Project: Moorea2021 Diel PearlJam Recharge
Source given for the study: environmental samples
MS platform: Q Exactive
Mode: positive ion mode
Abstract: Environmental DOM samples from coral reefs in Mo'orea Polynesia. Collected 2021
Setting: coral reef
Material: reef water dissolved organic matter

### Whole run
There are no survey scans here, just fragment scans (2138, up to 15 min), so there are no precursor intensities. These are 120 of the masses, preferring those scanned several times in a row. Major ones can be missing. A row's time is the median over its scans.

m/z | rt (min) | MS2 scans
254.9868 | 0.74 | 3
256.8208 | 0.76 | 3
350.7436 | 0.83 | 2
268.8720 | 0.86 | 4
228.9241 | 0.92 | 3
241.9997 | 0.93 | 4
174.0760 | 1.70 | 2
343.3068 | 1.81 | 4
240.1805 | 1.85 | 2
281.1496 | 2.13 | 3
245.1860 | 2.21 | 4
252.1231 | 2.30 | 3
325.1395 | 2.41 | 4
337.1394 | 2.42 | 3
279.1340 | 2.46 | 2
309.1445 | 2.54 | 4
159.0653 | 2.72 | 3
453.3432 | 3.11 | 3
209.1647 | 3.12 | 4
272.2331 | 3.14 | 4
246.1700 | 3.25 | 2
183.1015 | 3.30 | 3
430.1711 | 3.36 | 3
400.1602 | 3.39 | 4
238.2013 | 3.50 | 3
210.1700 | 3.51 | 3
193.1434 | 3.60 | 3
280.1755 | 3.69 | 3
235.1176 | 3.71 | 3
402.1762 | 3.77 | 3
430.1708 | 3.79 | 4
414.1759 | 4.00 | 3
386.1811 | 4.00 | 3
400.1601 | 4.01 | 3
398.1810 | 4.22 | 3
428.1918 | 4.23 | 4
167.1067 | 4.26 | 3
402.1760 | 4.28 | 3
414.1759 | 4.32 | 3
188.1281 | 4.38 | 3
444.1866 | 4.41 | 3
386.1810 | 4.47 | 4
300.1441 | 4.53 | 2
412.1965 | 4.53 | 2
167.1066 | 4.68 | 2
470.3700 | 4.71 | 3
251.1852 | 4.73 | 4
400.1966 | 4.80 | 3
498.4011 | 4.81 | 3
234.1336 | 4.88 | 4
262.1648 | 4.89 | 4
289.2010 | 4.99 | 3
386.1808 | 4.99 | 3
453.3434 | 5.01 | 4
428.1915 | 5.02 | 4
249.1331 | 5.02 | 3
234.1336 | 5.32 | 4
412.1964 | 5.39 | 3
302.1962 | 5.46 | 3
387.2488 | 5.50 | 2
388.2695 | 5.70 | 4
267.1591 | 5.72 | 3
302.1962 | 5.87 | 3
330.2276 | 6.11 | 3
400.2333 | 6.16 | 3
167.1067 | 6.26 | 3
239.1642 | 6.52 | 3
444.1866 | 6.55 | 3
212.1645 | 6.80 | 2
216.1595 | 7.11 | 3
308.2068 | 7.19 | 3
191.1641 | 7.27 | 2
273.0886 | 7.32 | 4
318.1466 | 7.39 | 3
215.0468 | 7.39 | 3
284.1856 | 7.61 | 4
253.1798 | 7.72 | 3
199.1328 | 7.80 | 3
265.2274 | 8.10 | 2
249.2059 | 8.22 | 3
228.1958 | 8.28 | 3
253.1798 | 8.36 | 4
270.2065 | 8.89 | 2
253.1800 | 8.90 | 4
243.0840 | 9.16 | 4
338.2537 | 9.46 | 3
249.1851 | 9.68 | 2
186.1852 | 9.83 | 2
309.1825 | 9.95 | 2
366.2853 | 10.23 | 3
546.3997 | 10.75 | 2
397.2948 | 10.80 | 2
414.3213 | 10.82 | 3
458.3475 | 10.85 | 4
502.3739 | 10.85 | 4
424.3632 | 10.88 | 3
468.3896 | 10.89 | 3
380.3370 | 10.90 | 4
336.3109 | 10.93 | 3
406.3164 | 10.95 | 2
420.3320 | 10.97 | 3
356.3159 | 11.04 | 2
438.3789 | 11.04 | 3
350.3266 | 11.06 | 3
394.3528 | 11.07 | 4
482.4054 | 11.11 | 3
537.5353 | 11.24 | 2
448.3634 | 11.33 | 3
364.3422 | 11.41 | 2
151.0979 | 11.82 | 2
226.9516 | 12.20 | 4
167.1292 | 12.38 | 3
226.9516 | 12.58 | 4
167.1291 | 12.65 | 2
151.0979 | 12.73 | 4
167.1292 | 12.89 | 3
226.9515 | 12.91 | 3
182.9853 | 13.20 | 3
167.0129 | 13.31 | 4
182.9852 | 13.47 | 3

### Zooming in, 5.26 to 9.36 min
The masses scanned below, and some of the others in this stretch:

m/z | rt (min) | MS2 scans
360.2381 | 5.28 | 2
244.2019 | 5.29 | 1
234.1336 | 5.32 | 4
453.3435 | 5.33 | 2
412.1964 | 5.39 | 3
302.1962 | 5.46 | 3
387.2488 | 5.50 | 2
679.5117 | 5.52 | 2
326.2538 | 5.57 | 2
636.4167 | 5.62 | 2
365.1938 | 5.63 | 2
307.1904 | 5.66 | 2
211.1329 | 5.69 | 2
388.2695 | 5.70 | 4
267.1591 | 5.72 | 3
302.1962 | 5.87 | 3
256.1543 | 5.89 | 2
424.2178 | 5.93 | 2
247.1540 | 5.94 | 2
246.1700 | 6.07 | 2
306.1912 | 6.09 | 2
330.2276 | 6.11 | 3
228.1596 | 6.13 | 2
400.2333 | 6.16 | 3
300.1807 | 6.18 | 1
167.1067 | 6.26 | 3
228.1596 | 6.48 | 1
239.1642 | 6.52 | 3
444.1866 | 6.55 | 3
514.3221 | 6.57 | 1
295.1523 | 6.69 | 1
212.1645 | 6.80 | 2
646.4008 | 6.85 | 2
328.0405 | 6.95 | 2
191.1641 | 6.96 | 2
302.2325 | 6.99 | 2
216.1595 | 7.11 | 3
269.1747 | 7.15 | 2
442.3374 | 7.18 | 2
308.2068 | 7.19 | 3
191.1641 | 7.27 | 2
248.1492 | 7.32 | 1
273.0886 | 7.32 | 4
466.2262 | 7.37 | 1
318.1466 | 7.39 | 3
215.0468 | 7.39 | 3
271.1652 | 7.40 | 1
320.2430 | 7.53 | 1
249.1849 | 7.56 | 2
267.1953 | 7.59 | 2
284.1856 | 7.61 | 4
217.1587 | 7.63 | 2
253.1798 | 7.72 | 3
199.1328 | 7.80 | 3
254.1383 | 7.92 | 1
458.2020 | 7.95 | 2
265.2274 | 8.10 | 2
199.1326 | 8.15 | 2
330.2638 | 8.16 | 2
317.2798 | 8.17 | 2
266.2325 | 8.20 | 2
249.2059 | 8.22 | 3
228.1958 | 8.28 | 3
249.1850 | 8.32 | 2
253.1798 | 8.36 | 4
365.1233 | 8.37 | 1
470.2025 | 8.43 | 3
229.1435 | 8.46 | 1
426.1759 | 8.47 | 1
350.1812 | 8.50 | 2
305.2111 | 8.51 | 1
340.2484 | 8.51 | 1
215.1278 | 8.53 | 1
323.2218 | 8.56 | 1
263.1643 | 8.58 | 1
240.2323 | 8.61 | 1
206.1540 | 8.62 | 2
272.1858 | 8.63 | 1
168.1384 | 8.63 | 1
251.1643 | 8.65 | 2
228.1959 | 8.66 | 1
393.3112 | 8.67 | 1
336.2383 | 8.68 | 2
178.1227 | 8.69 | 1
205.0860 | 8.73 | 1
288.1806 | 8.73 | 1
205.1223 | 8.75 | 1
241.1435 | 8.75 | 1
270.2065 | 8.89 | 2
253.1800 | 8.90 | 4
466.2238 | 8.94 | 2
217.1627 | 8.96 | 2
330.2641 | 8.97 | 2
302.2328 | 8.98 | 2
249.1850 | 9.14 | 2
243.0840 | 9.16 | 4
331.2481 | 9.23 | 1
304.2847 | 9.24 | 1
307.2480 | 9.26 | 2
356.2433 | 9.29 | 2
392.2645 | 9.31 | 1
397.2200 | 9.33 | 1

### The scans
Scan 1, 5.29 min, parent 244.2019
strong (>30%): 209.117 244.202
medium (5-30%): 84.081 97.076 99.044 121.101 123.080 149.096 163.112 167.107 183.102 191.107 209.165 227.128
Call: C12H26N3O2+; most likely C12H25N3O2 as [M+H]+. No structure assigned.

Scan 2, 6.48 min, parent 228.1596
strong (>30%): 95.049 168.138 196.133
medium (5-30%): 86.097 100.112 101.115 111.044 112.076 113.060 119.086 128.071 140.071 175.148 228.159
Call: C12H22NO3+; most likely C12H21NO3 as [M+H]+. No structure assigned. Confidence 0.73.
Assigned peaks: m/z 228.159 C12H22NO3+ (precursor); m/z 196.133 C11H18NO2+ (CH4O lost); m/z 168.138 C10H18NO+ (C2H4O2 lost); m/z 140.071 C7H10NO2+ (C5H12O lost); m/z 128.071 C6H10NO2+ (C6H12O lost); m/z 119.086 C9H11+; m/z 113.060 C6H9O2+ (C6H13NO lost); m/z 112.076 C6H10NO+ (C6H12O2 lost); m/z 111.044 C6H7O2+ (C6H15NO lost); m/z 100.112 C6H14N+ (C6H8O3 lost); m/z 95.049 C6H7O+ (C6H15NO2 lost); m/z 86.097 C5H12N+ (C7H10O3 lost)

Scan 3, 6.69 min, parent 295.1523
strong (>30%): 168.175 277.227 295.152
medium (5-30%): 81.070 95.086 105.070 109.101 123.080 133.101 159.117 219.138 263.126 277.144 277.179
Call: Ion formula probably C14H24NaO5+. Another ion of the same compound would help confirm this.

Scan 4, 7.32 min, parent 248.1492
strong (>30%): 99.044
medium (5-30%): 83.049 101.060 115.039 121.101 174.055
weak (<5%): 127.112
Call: C11H22NO5+; most likely C11H18O5 as [M+NH4]+. No structure assigned. Confidence 0.95.
Assigned peaks: m/z 127.112 C8H15O+ (C3H7NO4 lost); m/z 121.101 C9H13+; m/z 115.039 C5H7O3+ (C6H15NO2 lost); m/z 101.060 C5H9O2+ (C6H13NO3 lost); m/z 99.044 C5H7O2+ (C6H15NO3 lost); m/z 83.049 C5H7O+ (C6H15NO4 lost)

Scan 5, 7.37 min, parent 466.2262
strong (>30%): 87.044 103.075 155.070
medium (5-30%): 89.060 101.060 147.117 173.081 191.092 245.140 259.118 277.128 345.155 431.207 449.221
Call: C20H36NO11+; most likely C20H32O11 as [M+NH4]+. No structure assigned. Confidence 0.96.
Assigned peaks: m/z 345.155 C16H25O8+ (C4H11NO3 lost); m/z 277.128 C12H21O7+ (C8H15NO4 lost); m/z 259.118 C12H19O6+; m/z 191.092 C8H15O5+; m/z 173.081 C8H13O4+; m/z 155.070 C8H11O3+; m/z 147.117 C11H15+; m/z 103.075 C5H11O2+; m/z 101.060 C5H9O2+; m/z 89.060 C4H9O2+; m/z 87.044 C4H7O2+
Candidates for C20H32O11 [M+NH4]+, with the chance of each: CC(O)CC(=O)OC(C)CC(=O)OC(C)CC(=O)OC(C)CC(=O)OC(C)CC(=O)O 27%; something else 73%

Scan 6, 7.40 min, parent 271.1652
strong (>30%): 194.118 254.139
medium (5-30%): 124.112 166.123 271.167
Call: C13H23N2O4+; most likely C13H19NO4 as [M+NH4]+. No structure assigned. Confidence 0.88.
Assigned peaks: m/z 271.167 C13H23N2O4+ (precursor); m/z 254.139 C13H20NO4+ (NH3 lost); m/z 194.118 C11H16NO2+ (C2H7NO2 lost); m/z 166.123 C10H16NO+ (C3H7NO3 lost); m/z 124.112 C8H14N+ (C5H9NO4 lost)

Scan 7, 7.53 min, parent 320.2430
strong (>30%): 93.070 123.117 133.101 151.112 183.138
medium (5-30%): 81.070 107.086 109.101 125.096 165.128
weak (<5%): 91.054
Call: C16H34NO5+; most likely C16H30O5 as [M+NH4]+. No structure assigned. Confidence 0.89.
Assigned peaks: m/z 165.128 C11H17O+; m/z 151.112 C10H15O+; m/z 133.101 C10H13+; m/z 125.096 C8H13O+; m/z 123.117 C9H15+; m/z 109.101 C8H13+; m/z 107.086 C8H11+; m/z 93.070 C7H9+; m/z 91.054 C7H7+; m/z 81.070 C6H9+

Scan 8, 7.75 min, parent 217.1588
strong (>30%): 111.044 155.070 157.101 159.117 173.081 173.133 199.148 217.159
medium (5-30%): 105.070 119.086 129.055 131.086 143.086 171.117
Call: The ion is C15H21O+. Confidence 0.99.
Assigned peaks: m/z 217.159 C15H21O+ (precursor); m/z 199.148 C15H19+ (H2O lost); m/z 173.133 C13H17+ (C2H4O lost); m/z 171.117 C13H15+ (C2H6O lost); m/z 159.117 C12H15+ (C3H6O lost); m/z 157.101 C12H13+ (C3H8O lost); m/z 143.086 C11H11+ (C4H10O lost); m/z 131.086 C10H11+ (C5H10O lost); m/z 119.086 C9H11+ (C6H10O lost); m/z 105.070 C8H9+ (C7H12O lost)

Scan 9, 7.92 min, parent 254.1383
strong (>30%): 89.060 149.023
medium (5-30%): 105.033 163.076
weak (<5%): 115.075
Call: The ion is C13H20NO4+. A better scan would help confirm this. Much of the strong signal is not assigned to this ion.

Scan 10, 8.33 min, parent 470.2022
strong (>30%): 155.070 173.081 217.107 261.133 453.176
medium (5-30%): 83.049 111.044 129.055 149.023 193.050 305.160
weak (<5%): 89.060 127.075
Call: C22H32NO10+; most likely C22H28O10 as [M+NH4]+. No structure assigned. Confidence 0.93. Class: Carboxylic acids and derivatives.
Assigned peaks: m/z 453.176 C22H29O10+ (NH3 lost); m/z 305.160 C14H25O7+ (C8H7NO3 lost); m/z 261.133 C12H21O6+; m/z 217.107 C10H17O5+; m/z 193.050 C10H9O4+; m/z 173.081 C8H13O4+; m/z 155.070 C8H11O3+; m/z 149.023 C8H5O3+; m/z 129.055 C6H9O3+; m/z 127.075 C7H11O2+; m/z 111.044 C6H7O2+; m/z 89.060 C4H9O2+; m/z 83.049 C5H7O+
Candidates for C22H28O10 [M+NH4]+, with the chance of each: O=C1CCCCC(=O)OCCOCCOC(=O)c2ccccc2C(=O)OCCOCCO1 43%; O=C1CCCCC(=O)OCCOCCOC(=O)c2cccc(c2)C(=O)OCCOCCO1 5%; O=C1CCCCC(=O)OCCOC(=O)c2ccccc2C(=O)OCCOCCOCCO1 (in silico) 4%; something else 48%

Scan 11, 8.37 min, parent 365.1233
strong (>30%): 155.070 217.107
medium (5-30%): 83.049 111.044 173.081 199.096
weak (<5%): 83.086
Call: Ion formula probably C18H21O8+. Confidence 0.85.
Assigned peaks: m/z 217.107 C10H17O5+ (C8H4O3 lost); m/z 199.096 C10H15O4+ (C8H6O4 lost); m/z 173.081 C8H13O4+ (C10H8O4 lost); m/z 155.070 C8H11O3+; m/z 111.044 C6H7O2+; m/z 83.086 C6H11+; m/z 83.049 C5H7O+

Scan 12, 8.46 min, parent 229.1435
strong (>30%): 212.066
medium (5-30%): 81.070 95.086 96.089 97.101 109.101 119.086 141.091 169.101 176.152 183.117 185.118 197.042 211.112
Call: Ion formula probably C12H21O4+.

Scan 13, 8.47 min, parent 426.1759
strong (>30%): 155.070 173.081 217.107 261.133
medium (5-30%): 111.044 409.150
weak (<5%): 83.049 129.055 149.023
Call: C20H28NO9+; most likely C20H24O9 as [M+NH4]+. No structure assigned. Confidence 0.99. Class: Carboxylic acids and derivatives.
Assigned peaks: m/z 409.150 C20H25O9+ (NH3 lost); m/z 261.133 C12H21O6+ (C8H7NO3 lost); m/z 217.107 C10H17O5+; m/z 173.081 C8H13O4+; m/z 155.070 C8H11O3+; m/z 149.023 C8H5O3+; m/z 129.055 C6H9O3+; m/z 111.044 C6H7O2+; m/z 83.049 C5H7O+
Candidates for C20H24O9 [M+NH4]+, with the chance of each: O=C1CCCCC(=O)OCCOC(=O)c2ccccc2C(=O)OCCOCCO1 42%; O=C1CCCCC(=O)OCCOC(=O)c2cccc(c2)C(=O)OCCOCCO1 12%; something else 46%

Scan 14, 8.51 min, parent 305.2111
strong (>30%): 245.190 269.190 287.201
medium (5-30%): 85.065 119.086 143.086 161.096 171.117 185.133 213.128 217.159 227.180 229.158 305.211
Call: The ion is C19H29O3+. Confidence 1.00.
Assigned peaks: m/z 305.211 C19H29O3+ (precursor); m/z 287.201 C19H27O2+ (H2O lost); m/z 269.190 C19H25O+ (2 H2O lost); m/z 245.190 C17H25O+ (C2H4O2 lost); m/z 229.158 C16H21O+ (C3H8O2 lost); m/z 227.180 C17H23+ (C2H6O3 lost); m/z 217.159 C15H21O+ (C4H8O2 lost); m/z 185.133 C14H17+ (C5H12O3 lost); m/z 171.117 C13H15+ (C6H14O3 lost); m/z 161.096 C11H13O+ (C8H16O2 lost); m/z 143.086 C11H11+ (C8H18O3 lost); m/z 119.086 C9H11+ (C10H18O3 lost); m/z 85.065 C5H9O+

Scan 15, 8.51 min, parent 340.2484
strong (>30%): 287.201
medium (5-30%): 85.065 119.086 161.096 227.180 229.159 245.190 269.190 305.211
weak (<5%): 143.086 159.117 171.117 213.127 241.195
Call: The ion is C19H34NO4+. Confidence 1.00.
Assigned peaks: m/z 305.211 C19H29O3+ (H2O + NH3 lost); m/z 287.201 C19H27O2+ (2 H2O + NH3 lost); m/z 269.190 C19H25O+; m/z 245.190 C17H25O+; m/z 241.195 C18H25+; m/z 229.159 C16H21O+; m/z 227.180 C17H23+; m/z 171.117 C13H15+; m/z 161.096 C11H13O+; m/z 159.117 C12H15+; m/z 143.086 C11H11+; m/z 119.086 C9H11+; m/z 85.065 C5H9O+

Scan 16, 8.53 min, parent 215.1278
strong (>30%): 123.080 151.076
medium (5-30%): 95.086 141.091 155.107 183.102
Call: C11H19O4+; most likely C11H18O4 as [M+H]+. No structure assigned. Confidence 0.94. Class: Fatty Acyls.
Assigned peaks: m/z 183.102 C10H15O3+ (CH4O lost); m/z 155.107 C9H15O2+ (C2H4O2 lost); m/z 151.076 C9H11O2+; m/z 141.091 C8H13O2+ (C3H6O2 lost); m/z 123.080 C8H11O+ (C3H8O3 lost); m/z 95.086 C7H11+ (C4H8O4 lost)
Candidates for C11H18O4 [M+H]+, with the chance of each: COC(=O)CCC=CCCCC(=O)OC (in silico) 11%; dimethyl 2-(4-methylpent-4-enyl)propanedioate, C=C(C)CCCC(C(=O)OC)C(=O)OC 9%; dimethyl (Z)-3-methyloct-2-enedioate, COC(=O)C=C(C)CCCCC(=O)OC 4%; something else 76%

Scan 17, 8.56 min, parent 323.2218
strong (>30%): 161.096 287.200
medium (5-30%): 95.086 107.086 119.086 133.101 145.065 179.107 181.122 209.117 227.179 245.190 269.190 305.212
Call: C19H31O4+; most likely C19H30O4 as [M+H]+. No structure assigned. Confidence 0.72.
Assigned peaks: m/z 305.212 C19H29O3+ (H2O lost); m/z 287.200 C19H27O2+ (2 H2O lost); m/z 269.190 C19H25O+ (3 H2O lost); m/z 245.190 C17H25O+ (C2H6O3 lost); m/z 227.179 C17H23+; m/z 209.117 C12H17O3+ (C7H14O lost); m/z 181.122 C11H17O2+ (C8H14O2 lost); m/z 179.107 C11H15O2+ (C8H16O2 lost); m/z 161.096 C11H13O+ (C8H18O3 lost); m/z 145.065 C10H9O+; m/z 133.101 C10H13+ (C9H18O4 lost); m/z 119.086 C9H11+; m/z 107.086 C8H11+; m/z 95.086 C7H11+

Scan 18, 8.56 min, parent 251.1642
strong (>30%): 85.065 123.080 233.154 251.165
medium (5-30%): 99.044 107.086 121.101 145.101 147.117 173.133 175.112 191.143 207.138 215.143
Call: C15H23O3+; most likely C15H22O3 as [M+H]+. No structure assigned. Confidence 0.76.
Assigned peaks: m/z 251.165 C15H23O3+ (precursor); m/z 233.154 C15H21O2+ (H2O lost); m/z 215.143 C15H19O+ (2 H2O lost); m/z 207.138 C13H19O2+ (C2H4O lost); m/z 191.143 C13H19O+ (C2H4O2 lost); m/z 175.112 C12H15O+ (C3H8O2 lost); m/z 173.133 C13H17+ (C2H6O3 lost); m/z 147.117 C11H15+ (C4H8O3 lost); m/z 145.101 C11H13+ (C4H10O3 lost); m/z 123.080 C8H11O+ (C7H12O2 lost); m/z 121.101 C9H13+ (C6H10O3 lost); m/z 107.086 C8H11+ (C7H12O3 lost); m/z 99.044 C5H7O2+ (C10H16O lost); m/z 85.065 C5H9O+ (C10H14O2 lost)

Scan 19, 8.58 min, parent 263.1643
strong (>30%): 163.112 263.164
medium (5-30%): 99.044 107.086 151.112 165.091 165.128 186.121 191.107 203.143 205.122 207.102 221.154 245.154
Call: The ion is C16H23O3+. Confidence 1.00.
Assigned peaks: m/z 263.164 C16H23O3+ (precursor); m/z 245.154 C16H21O2+ (H2O lost); m/z 221.154 C14H21O2+ (C2H2O lost); m/z 207.102 C12H15O3+ (C4H8 lost); m/z 205.122 C13H17O2+ (C3H6O lost); m/z 203.143 C14H19O+ (C2H4O2 lost); m/z 191.107 C12H15O2+ (C4H8O lost); m/z 165.128 C11H17O+ (C5H6O2 lost); m/z 165.091 C10H13O2+ (C6H10O lost); m/z 163.112 C11H15O+ (C5H8O2 lost); m/z 151.112 C10H15O+ (C6H8O2 lost); m/z 107.086 C8H11+ (C8H12O3 lost); m/z 99.044 C5H7O2+ (C11H16O lost)

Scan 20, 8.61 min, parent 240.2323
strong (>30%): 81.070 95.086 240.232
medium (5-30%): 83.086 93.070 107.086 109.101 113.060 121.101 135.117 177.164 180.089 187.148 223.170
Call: The ion is C15H30NO+. Confidence 0.99.
Assigned peaks: m/z 240.232 C15H30NO+ (precursor); m/z 177.164 C13H21+; m/z 121.101 C9H13+; m/z 109.101 C8H13+ (C7H17NO lost); m/z 107.086 C8H11+; m/z 95.086 C7H11+ (C8H19NO lost); m/z 93.070 C7H9+; m/z 83.086 C6H11+ (C9H19NO lost); m/z 81.070 C6H9+ (C9H21NO lost)

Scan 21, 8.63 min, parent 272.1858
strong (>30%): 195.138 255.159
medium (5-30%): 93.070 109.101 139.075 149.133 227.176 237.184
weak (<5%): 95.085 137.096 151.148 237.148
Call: The ion is C14H26NO4+. Confidence 1.00.
Assigned peaks: m/z 255.159 C14H23O4+ (NH3 lost); m/z 237.148 C14H21O3+ (H2O + NH3 lost); m/z 195.138 C12H19O2+ (C2H7NO2 lost); m/z 151.148 C11H19+ (C3H7NO4 lost); m/z 149.133 C11H17+ (C3H9NO4 lost); m/z 139.075 C8H11O2+ (C6H15NO2 lost); m/z 137.096 C9H13O+ (C5H13NO3 lost); m/z 109.101 C8H13+ (C6H13NO4 lost); m/z 95.085 C7H11+ (C7H15NO4 lost); m/z 93.070 C7H9+ (C7H17NO4 lost)

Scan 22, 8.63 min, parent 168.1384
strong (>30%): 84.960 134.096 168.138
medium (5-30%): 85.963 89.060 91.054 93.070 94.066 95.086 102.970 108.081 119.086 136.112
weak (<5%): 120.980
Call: The ion is C10H18NO+. Confidence 0.94.
Assigned peaks: m/z 168.138 C10H18NO+ (precursor); m/z 136.112 C9H14N+ (CH4O lost); m/z 134.096 C9H12N+; m/z 119.086 C9H11+; m/z 108.081 C7H10N+ (C3H8O lost); m/z 95.086 C7H11+ (C3H7NO lost); m/z 94.066 C6H8N+ (C4H10O lost); m/z 93.070 C7H9+ (C3H9NO lost); m/z 91.054 C7H7+

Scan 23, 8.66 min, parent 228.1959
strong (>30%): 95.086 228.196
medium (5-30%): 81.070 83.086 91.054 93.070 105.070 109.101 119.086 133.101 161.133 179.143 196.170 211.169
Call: C13H26NO2+; most likely C13H25NO2 as [M+H]+. No structure assigned. Confidence 0.89.
Assigned peaks: m/z 228.196 C13H26NO2+ (precursor); m/z 211.169 C13H23O2+ (NH3 lost); m/z 196.170 C12H22NO+ (CH4O lost); m/z 179.143 C12H19O+; m/z 161.133 C12H17+; m/z 133.101 C10H13+; m/z 119.086 C9H11+; m/z 109.101 C8H13+ (C5H13NO2 lost); m/z 105.070 C8H9+; m/z 95.086 C7H11+ (C6H15NO2 lost); m/z 93.070 C7H9+; m/z 91.054 C7H7+; m/z 83.086 C6H11+ (C7H15NO2 lost); m/z 81.070 C6H9+ (C7H17NO2 lost)

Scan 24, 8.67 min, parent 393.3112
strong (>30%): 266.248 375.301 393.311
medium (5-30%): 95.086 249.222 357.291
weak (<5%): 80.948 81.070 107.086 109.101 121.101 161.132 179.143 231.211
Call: The ion is C23H41N2O3+. Confidence 0.94.
Assigned peaks: m/z 393.311 C23H41N2O3+ (precursor); m/z 375.301 C23H39N2O2+ (H2O lost); m/z 357.291 C23H37N2O+ (2 H2O lost); m/z 266.248 C17H32NO+ (C6H9NO2 lost); m/z 249.222 C17H29O+ (C6H12N2O2 lost); m/z 231.211 C17H27+ (C6H14N2O3 lost); m/z 179.143 C12H19O+; m/z 161.132 C12H17+; m/z 121.101 C9H13+; m/z 109.101 C8H13+; m/z 107.086 C8H11+; m/z 95.086 C7H11+; m/z 81.070 C6H9+

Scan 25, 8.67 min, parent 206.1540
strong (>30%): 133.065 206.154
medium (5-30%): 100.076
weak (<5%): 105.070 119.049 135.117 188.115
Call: C13H20NO+; most likely C13H19NO as [M+H]+. No structure assigned. Confidence 0.99.
Assigned peaks: m/z 206.154 C13H20NO+ (precursor); m/z 135.117 C10H15+ (C3H5NO lost); m/z 133.065 C9H9O+ (C4H11N lost); m/z 119.049 C8H7O+ (C5H13N lost); m/z 105.070 C8H9+ (C5H11NO lost); m/z 100.076 C5H10NO+ (C8H10 lost)

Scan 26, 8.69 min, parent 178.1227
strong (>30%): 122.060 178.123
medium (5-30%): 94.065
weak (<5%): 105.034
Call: C11H16NO+; most likely C11H15NO as [M+H]+. No structure assigned. Confidence 0.99. Class: Benzene and substituted derivatives.
Assigned peaks: m/z 178.123 C11H16NO+ (precursor); m/z 122.060 C7H8NO+ (C4H8 lost); m/z 105.034 C7H5O+ (C4H11N lost); m/z 94.065 C6H8N+ (C5H8O lost)

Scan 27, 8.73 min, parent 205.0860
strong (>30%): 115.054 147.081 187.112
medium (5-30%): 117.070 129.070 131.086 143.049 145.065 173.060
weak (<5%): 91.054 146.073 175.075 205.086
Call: The ion is C12H13O3+. Confidence 1.00.
Assigned peaks: m/z 205.086 C12H13O3+ (precursor); m/z 175.075 C11H11O2+ (CH2O lost); m/z 173.060 C11H9O2+ (CH4O lost); m/z 147.081 C10H11O+ (C2H2O2 lost); m/z 145.065 C10H9O+ (C2H4O2 lost); m/z 143.049 C10H7O+ (C2H6O2 lost); m/z 131.086 C10H11+ (C2H2O3 lost); m/z 129.070 C10H9+ (C2H4O3 lost); m/z 117.070 C9H9+ (C3H4O3 lost); m/z 115.054 C9H7+ (C3H6O3 lost); m/z 91.054 C7H7+ (C5H6O3 lost)

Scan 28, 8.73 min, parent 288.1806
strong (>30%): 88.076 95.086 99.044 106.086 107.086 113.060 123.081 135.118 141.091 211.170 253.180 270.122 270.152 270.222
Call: The ion is C14H26NO5+. Confidence 0.99.
Assigned peaks: m/z 211.170 C13H23O2+ (CH3NO3 lost); m/z 141.091 C8H13O2+ (C6H13NO3 lost); m/z 135.118 C10H15+ (C4H11NO5 lost); m/z 123.081 C8H11O+ (C6H15NO4 lost); m/z 113.060 C6H9O2+ (C8H17NO3 lost); m/z 107.086 C8H11+ (C6H15NO5 lost); m/z 99.044 C5H7O2+ (C9H19NO3 lost); m/z 95.086 C7H11+ (C7H15NO5 lost)

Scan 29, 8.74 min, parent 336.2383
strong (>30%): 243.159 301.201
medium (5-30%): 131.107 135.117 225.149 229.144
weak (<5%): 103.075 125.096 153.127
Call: C16H34NO6+; most likely C16H30O6 as [M+NH4]+. No structure assigned. Confidence 0.90.
Assigned peaks: m/z 301.201 C16H29O5+ (H2O + NH3 lost); m/z 243.159 C13H23O4+; m/z 225.149 C13H21O3+; m/z 153.127 C10H17O+; m/z 135.117 C10H15+; m/z 131.107 C7H15O2+; m/z 125.096 C8H13O+; m/z 103.075 C5H11O2+

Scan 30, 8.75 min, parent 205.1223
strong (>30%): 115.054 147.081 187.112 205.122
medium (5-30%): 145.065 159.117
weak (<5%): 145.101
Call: The ion is C13H17O2+. Confidence 1.00.
Assigned peaks: m/z 205.122 C13H17O2+ (precursor); m/z 187.112 C13H15O+ (H2O lost); m/z 159.117 C12H15+ (CH2O2 lost); m/z 147.081 C10H11O+ (C3H6O lost); m/z 145.101 C11H13+ (C2H4O2 lost); m/z 145.065 C10H9O+ (C3H8O lost); m/z 115.054 C9H7+ (C4H10O2 lost)

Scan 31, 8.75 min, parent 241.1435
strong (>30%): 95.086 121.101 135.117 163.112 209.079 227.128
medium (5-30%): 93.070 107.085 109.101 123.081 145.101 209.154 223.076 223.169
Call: C13H21O4+; most likely C13H20O4 as [M+H]+. No structure assigned. Confidence 0.93.
Assigned peaks: m/z 227.128 C12H19O4+ (CH2 lost); m/z 163.112 C11H15O+ (C2H6O3 lost); m/z 145.101 C11H13+; m/z 135.117 C10H15+ (C3H6O4 lost); m/z 123.081 C8H11O+ (C5H10O3 lost); m/z 121.101 C9H13+ (C4H8O4 lost); m/z 109.101 C8H13+ (C5H8O4 lost); m/z 107.085 C8H11+ (C5H10O4 lost); m/z 95.086 C7H11+ (C6H10O4 lost); m/z 93.070 C7H9+ (C6H12O4 lost)

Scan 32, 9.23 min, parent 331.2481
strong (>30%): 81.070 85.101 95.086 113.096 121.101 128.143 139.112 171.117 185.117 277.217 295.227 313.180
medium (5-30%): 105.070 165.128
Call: C18H35O5+; most likely C18H34O5 as [M+H]+. No structure assigned. Confidence 0.91.
Assigned peaks: m/z 295.227 C18H31O3+ (2 H2O lost); m/z 277.217 C18H29O2+ (3 H2O lost); m/z 185.117 C10H17O3+ (C8H18O2 lost); m/z 171.117 C13H15+; m/z 165.128 C11H17O+; m/z 139.112 C9H15O+ (C9H20O4 lost); m/z 121.101 C9H13+; m/z 113.096 C7H13O+; m/z 105.070 C8H9+; m/z 95.086 C7H11+; m/z 85.101 C6H13+; m/z 81.070 C6H9+

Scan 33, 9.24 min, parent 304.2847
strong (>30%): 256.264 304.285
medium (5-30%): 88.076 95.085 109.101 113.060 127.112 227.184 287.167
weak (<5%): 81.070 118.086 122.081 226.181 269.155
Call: The ion is C17H38NO3+. Confidence 0.95.
Assigned peaks: m/z 304.285 C17H38NO3+ (precursor); m/z 256.264 C16H34NO+ (CH4O2 lost); m/z 127.112 C8H15O+; m/z 122.081 C4H12NO3+ (C13H26 lost); m/z 118.086 C5H12NO2+ (C12H26O lost); m/z 113.060 C6H9O2+; m/z 109.101 C8H13+; m/z 95.085 C7H11+; m/z 88.076 C4H10NO+; m/z 81.070 C6H9+

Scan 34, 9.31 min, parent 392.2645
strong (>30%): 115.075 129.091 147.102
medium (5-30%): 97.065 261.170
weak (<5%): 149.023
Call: C19H38NO7+; most likely C19H34O7 as [M+NH4]+. No structure assigned. Confidence 0.94.
Assigned peaks: m/z 261.170 C13H25O5+ (C6H13NO2 lost); m/z 149.023 C8H5O3+; m/z 147.102 C7H15O3+; m/z 129.091 C7H13O2+; m/z 115.075 C6H11O2+; m/z 97.065 C6H9O+

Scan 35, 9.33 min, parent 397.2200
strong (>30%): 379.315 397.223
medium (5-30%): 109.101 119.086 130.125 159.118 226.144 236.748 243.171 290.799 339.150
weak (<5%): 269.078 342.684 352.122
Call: Appears at about the same time as scan 34, and together they fit one molecule, C19H34O7, as [M+NH4]+ there and [M+Na]+ here. Going by this scan only: By mass alone: 119.086 C9H11+, 109.101 C8H13+.

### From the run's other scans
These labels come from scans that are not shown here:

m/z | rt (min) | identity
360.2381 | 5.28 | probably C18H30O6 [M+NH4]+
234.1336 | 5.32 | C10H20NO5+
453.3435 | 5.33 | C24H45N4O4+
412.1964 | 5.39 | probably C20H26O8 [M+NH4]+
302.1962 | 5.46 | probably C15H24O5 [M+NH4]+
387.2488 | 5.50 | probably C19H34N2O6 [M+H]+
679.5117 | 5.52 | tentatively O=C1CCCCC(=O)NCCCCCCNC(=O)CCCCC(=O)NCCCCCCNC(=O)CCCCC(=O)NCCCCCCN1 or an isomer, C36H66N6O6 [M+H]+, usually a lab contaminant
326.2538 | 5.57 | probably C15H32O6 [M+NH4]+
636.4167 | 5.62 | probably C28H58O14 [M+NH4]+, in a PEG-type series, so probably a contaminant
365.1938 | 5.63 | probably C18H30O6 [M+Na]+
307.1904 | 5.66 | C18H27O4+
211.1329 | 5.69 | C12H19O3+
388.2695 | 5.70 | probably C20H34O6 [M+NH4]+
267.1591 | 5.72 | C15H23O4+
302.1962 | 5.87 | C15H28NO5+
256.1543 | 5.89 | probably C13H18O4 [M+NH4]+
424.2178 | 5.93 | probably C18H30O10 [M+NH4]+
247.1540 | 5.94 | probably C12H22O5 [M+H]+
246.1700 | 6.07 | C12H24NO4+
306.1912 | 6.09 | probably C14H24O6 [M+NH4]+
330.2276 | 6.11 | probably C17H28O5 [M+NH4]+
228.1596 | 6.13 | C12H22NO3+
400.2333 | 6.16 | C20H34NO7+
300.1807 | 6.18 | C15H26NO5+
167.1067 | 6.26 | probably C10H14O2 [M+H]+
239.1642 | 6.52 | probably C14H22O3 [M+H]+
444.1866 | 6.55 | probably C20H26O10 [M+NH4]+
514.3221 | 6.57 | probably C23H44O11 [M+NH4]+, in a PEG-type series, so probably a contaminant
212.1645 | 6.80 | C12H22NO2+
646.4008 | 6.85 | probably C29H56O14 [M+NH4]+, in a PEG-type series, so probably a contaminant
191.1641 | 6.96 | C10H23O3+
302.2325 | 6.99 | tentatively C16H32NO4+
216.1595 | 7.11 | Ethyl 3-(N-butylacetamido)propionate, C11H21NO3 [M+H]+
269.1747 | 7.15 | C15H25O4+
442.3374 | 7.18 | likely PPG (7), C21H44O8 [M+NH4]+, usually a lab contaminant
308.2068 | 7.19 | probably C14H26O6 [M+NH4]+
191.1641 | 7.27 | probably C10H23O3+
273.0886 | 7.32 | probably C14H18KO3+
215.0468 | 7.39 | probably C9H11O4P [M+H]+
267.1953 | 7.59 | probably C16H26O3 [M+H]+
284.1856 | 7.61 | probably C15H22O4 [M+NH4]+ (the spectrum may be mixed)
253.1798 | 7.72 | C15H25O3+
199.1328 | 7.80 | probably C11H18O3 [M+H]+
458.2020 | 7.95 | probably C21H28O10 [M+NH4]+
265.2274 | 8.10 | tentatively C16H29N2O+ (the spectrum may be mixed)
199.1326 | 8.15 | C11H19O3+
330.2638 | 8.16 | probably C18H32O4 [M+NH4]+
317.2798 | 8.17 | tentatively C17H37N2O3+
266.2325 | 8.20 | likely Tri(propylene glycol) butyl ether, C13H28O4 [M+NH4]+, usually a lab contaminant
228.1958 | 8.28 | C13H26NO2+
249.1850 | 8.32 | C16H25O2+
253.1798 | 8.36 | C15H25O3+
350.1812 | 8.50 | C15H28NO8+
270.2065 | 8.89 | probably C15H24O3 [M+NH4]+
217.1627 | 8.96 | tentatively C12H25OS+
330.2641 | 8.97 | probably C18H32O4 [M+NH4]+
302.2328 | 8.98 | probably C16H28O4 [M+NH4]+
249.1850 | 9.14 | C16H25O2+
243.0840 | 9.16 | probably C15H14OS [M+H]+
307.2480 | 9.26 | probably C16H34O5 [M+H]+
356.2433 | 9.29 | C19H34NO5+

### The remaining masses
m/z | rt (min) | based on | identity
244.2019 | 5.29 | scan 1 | probably C12H25N3O2 [M+H]+
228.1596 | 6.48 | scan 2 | probably C12H21NO3 [M+H]+
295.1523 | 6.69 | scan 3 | tentatively C14H24NaO5+
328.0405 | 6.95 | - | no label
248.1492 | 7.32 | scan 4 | probably C11H18O5 [M+NH4]+
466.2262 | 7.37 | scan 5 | probably C20H32O11 [M+NH4]+
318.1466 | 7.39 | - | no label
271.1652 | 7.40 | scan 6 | probably C13H19NO4 [M+NH4]+
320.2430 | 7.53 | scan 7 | probably C16H30O5 [M+NH4]+
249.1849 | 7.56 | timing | probably [M+H-H2O]+ of the molecule that gives 267.1953 (C16H26O3)
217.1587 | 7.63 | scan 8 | C15H21O+
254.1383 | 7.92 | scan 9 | probably C13H20NO4+ (the spectrum may be mixed)
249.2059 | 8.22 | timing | probably [M+H]+ of the molecule that gives 266.2325 (likely Tri(propylene glycol) butyl ether), usually a lab contaminant
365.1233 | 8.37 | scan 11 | tentatively C18H21O8+
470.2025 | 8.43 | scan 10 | probably C22H28O10 [M+NH4]+
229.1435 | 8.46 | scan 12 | tentatively C12H21O4+
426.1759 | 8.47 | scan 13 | probably C20H24O9 [M+NH4]+
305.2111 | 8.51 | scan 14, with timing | probably [M+H-H2O]+ of the molecule that gives 323.2218 (C19H30O4)
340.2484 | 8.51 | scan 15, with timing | probably [M+NH4]+ of the molecule that gives 323.2218 (C19H30O4)
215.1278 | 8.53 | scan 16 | probably C11H18O4 [M+H]+
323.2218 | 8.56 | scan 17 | probably C19H30O4 [M+H]+
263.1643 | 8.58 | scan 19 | C16H23O3+
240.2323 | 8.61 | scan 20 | C15H30NO+
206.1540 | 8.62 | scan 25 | probably C13H19NO [M+H]+
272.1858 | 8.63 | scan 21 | C14H26NO4+
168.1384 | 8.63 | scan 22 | C10H18NO+
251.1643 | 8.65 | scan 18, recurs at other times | probably C15H22O3 [M+H]+ (perhaps background, or a peak's tail)
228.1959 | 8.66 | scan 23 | probably C13H25NO2 [M+H]+
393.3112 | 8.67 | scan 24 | C23H41N2O3+
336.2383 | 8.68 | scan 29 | probably C16H30O6 [M+NH4]+
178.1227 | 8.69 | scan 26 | probably C11H15NO [M+H]+
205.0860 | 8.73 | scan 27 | C12H13O3+
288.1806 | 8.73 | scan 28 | C14H26NO5+
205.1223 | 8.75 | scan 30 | C13H17O2+
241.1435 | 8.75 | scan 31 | probably C13H20O4 [M+H]+
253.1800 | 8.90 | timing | probably [M+H]+ of the molecule that gives 270.2065 (C15H24O3)
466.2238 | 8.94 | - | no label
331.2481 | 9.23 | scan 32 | probably C18H34O5 [M+H]+
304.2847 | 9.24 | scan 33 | C17H38NO3+
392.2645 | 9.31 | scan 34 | probably C19H34O7 [M+NH4]+
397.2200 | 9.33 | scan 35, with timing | probably [M+Na]+ of the molecule that gives 392.2645 (C19H34O7)

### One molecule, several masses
- At 7.59 min, 2 masses probably come from one molecule, C16H26O3: 267.1953 [M+H]+ and 249.1849 [M+H-H2O]+.
- At 8.20 min, 2 masses probably come from one molecule, likely Tri(propylene glycol) butyl ether (C13H28O4), usually a lab contaminant: 266.2325 [M+NH4]+ and 249.2059 [M+H]+.
- At 8.56 min, 3 masses probably come from one molecule, C19H30O4: 323.2218 [M+H]+, 340.2484 [M+NH4]+ and 305.2111 [M+H-H2O]+.
- At 8.89 min, 2 masses probably come from one molecule, C15H24O3: 270.2065 [M+NH4]+ and 253.1800 [M+H]+.
- At 9.31 min, 2 masses probably come from one molecule, C19H34O7: 392.2645 [M+NH4]+ and 397.2200 [M+Na]+.